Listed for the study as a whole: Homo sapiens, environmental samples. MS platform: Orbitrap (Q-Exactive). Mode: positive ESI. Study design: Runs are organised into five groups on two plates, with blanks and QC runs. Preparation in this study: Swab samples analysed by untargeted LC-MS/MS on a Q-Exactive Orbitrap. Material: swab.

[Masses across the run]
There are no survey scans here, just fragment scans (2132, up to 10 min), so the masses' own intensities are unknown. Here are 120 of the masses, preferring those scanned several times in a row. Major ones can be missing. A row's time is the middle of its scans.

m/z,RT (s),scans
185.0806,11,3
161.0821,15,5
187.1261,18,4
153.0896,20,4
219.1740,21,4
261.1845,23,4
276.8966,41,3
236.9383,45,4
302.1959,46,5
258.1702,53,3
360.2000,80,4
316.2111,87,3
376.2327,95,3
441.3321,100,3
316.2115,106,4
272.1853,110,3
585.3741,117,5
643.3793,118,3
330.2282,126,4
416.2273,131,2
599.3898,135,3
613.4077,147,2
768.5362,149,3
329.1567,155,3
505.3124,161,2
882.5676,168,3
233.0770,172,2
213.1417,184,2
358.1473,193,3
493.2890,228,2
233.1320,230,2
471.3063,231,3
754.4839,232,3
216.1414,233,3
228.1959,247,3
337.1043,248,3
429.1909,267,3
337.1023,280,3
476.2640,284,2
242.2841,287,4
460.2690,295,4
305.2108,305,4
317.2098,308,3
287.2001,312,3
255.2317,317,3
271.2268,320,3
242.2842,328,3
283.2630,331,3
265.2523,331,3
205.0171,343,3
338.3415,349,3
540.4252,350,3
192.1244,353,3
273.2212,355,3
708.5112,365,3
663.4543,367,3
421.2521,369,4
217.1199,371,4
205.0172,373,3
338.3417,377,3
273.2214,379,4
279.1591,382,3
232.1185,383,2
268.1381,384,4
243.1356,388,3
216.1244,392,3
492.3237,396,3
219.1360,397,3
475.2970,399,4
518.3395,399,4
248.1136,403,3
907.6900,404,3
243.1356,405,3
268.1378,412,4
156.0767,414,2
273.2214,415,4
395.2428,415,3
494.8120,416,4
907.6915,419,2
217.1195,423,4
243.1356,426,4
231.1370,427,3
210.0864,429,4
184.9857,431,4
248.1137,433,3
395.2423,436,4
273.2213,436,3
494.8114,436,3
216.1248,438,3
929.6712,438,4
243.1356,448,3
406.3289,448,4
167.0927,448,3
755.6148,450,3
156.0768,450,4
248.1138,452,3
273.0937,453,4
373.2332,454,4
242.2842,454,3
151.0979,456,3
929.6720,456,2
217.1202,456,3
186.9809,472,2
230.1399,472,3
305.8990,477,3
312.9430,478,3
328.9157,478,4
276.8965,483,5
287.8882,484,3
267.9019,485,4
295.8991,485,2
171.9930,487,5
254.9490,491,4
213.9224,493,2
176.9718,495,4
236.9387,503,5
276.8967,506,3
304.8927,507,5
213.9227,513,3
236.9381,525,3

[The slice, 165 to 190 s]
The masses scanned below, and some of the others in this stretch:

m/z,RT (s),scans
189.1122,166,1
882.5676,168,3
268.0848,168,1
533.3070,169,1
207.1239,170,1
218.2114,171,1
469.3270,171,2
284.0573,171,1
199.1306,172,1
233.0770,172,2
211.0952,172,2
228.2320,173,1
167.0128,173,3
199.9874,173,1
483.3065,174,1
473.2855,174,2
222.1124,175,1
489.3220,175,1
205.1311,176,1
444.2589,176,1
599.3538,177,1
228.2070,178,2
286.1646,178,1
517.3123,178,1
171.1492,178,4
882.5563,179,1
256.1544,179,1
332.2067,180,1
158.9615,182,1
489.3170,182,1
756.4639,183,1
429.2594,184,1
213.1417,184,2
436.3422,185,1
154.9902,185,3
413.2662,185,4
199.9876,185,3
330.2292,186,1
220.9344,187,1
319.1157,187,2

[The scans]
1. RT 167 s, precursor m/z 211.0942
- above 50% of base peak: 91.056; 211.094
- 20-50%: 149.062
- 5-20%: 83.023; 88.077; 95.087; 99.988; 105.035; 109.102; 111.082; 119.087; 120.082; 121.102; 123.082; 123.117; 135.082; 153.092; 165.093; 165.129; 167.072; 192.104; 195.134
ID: Tentative composition C9H16NaO4+. A better scan would help confirm this.

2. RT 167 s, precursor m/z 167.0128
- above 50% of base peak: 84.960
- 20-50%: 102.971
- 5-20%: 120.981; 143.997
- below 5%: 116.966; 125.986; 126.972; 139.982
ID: Reads as inorganic or metal-containing ion. Estimated probability 0.80.

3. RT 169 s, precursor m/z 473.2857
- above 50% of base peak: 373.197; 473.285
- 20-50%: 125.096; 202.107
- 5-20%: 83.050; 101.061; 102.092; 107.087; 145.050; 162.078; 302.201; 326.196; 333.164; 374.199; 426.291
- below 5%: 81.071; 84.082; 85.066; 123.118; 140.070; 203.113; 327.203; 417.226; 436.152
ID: By mass alone: 145.050 C6H9O4+, 102.092 C5H12NO+. No confident formula. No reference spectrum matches.

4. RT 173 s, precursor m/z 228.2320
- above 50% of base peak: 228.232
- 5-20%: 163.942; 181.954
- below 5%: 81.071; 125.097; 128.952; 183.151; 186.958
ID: Reads as inorganic or metal-containing ion. Estimated probability 0.80.

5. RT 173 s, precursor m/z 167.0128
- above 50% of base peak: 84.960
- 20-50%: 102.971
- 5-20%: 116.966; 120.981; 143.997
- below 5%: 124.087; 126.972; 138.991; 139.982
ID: Reads as inorganic or metal-containing ion. Estimated probability 0.80.

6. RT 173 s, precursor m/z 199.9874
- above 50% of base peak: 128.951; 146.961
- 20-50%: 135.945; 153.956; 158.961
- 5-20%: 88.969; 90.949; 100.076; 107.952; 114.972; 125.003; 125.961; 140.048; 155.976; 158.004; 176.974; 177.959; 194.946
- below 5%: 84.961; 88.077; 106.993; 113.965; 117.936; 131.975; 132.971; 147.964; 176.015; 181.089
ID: Reads as inorganic or metal-containing ion. Estimated probability 0.80.

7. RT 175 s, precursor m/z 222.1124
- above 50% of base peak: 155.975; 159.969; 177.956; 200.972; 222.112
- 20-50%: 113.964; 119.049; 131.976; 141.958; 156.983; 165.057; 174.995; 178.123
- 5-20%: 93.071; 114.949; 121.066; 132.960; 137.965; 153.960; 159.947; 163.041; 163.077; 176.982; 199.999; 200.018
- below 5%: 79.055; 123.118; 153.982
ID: Composition C12H16NO3+; not identified further. A better scan would help confirm this. Much of the strong signal is not assigned to this ion.

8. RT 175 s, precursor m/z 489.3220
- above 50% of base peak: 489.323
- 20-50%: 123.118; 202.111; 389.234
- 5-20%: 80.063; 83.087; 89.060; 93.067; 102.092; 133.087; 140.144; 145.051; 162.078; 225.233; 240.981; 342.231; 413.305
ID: By mass alone: 162.078 C7H8N5+, 140.144 C9H18N+, 133.087 C6H13O3+, 89.060 C4H9O2+. No confident formula. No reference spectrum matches.

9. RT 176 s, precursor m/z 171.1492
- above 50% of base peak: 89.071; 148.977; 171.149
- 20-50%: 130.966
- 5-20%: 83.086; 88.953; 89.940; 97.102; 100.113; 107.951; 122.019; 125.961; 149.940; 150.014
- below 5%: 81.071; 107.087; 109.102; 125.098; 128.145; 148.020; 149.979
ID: Composition C9H19N2O+; not identified further. A better scan would help confirm this. Much of the strong signal is not assigned to this ion.

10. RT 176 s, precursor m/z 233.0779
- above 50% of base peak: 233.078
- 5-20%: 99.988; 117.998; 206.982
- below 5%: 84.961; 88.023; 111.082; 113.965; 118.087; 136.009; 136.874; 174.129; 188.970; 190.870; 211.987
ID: Reads as inorganic or metal-containing ion. A better scan would help confirm this. Estimated probability 0.78.

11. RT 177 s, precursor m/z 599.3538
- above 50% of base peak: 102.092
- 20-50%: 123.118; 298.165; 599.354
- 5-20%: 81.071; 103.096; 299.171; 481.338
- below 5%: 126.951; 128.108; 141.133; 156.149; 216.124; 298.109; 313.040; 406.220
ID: By mass alone: 102.092 C5H12NO+, 81.071 C6H9+. Candidate ion formulas, none certain: C30H51N2O10+, score 0.30. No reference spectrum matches.

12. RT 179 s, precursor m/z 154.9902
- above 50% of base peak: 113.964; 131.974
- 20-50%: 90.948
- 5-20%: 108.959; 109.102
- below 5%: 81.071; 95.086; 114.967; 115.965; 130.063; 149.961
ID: Reads as inorganic or metal-containing ion. Estimated probability 0.80.

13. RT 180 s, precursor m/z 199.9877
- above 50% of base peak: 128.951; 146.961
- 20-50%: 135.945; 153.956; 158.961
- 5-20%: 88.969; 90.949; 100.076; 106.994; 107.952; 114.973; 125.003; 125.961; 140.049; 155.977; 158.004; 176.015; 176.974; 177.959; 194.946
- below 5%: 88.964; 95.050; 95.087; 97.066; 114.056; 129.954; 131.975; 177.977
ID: Reads as inorganic or metal-containing ion. Estimated probability 0.80.

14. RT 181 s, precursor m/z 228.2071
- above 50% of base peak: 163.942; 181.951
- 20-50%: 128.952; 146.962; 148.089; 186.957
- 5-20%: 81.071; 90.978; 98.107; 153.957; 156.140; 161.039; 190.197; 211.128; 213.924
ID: Tentative composition C12H26N3O+. A better scan would help confirm this.

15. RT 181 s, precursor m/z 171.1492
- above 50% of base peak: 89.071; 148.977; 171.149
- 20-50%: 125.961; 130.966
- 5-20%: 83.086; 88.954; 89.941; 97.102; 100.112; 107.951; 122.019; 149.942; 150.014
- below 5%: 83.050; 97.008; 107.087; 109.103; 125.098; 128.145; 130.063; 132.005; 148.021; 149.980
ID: Composition C9H19N2O+; not identified further. A better scan would help confirm this. Much of the strong signal is not assigned to this ion.

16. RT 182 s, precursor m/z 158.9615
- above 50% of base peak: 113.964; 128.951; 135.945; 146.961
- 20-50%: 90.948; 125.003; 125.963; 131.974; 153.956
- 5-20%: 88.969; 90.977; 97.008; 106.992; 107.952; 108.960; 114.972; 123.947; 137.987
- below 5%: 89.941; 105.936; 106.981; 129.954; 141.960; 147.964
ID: Reads as salt cluster ion. Estimated probability 0.80.

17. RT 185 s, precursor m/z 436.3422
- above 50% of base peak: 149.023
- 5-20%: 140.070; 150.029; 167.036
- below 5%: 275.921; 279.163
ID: Tentative composition C26H46NO4+. Estimated probability 0.72.
Peak formulas, by exact mass:
  149.023 C8H5O3+
  140.070 C7H10NO2+

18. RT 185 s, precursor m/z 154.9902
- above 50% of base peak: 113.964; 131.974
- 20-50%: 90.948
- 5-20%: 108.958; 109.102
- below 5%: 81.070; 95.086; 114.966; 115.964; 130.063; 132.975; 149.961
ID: Reads as inorganic or metal-containing ion. Estimated probability 0.80.

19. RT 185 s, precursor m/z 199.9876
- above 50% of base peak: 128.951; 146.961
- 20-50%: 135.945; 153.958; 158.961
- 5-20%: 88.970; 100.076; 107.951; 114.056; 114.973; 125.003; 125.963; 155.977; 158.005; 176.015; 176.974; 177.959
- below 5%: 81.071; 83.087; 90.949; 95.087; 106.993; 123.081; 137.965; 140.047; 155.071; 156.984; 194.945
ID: Reads as inorganic or metal-containing ion. Estimated probability 0.80.

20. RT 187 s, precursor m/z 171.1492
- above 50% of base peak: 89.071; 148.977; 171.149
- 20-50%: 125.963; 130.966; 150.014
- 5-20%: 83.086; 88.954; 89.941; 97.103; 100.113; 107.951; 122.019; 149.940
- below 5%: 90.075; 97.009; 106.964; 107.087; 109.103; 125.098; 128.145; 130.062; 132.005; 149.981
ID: Composition C9H19N2O+; not identified further. A better scan would help confirm this.

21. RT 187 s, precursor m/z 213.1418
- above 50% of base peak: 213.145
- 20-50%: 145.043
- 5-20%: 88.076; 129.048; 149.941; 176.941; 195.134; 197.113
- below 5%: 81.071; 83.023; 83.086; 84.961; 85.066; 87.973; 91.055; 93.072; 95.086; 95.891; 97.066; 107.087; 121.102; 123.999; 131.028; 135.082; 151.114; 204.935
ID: By mass alone: 121.102 C9H13+, 107.087 C8H11+, 95.086 C7H11+, 83.086 C6H11+, 81.071 C6H9+. No confident formula. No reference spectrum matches.

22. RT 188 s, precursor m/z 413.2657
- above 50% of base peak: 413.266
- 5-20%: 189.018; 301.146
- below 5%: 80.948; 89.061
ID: Composition C24H38NaO4+; not identified further.

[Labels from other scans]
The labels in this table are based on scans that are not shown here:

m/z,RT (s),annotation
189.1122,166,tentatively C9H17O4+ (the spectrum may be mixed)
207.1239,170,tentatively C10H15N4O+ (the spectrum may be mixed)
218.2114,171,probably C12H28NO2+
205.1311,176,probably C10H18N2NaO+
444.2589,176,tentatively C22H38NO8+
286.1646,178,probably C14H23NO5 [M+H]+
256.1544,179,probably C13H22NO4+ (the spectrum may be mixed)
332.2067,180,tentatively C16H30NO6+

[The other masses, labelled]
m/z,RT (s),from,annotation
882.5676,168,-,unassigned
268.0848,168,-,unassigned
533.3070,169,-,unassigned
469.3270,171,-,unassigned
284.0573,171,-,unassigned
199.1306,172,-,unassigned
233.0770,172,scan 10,probably an inorganic or metal-containing ion
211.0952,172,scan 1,tentatively C9H16NaO4+
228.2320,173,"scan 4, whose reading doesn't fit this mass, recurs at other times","unassigned (perhaps background, or a peak's tail)"
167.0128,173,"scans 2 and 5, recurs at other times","probably an inorganic or metal-containing ion (perhaps background, or a peak's tail)"
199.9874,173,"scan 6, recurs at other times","probably an inorganic or metal-containing ion (perhaps background, or a peak's tail)"
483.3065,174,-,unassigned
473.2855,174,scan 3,unassigned
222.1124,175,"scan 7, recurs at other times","probably C12H16NO3+ (the spectrum may be mixed) (perhaps background, or a peak's tail)"
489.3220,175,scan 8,unassigned
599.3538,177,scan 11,unassigned
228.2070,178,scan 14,tentatively C12H26N3O+
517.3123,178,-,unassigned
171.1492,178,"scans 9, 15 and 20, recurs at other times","probably C9H19N2O+ (the spectrum may be mixed) (perhaps background, or a peak's tail)"
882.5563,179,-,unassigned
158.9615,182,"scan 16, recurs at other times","probably a salt cluster ion (perhaps background, or a peak's tail)"
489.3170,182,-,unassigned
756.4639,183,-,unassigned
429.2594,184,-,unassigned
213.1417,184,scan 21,unassigned
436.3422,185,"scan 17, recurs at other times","tentatively C26H46NO4+ (perhaps background, or a peak's tail)"
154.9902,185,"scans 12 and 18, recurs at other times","probably an inorganic or metal-containing ion (perhaps background, or a peak's tail)"
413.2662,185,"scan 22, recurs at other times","probably C24H38NaO4+ (perhaps background, or a peak's tail)"
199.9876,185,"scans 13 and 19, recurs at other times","probably an inorganic or metal-containing ion (perhaps background, or a peak's tail)"
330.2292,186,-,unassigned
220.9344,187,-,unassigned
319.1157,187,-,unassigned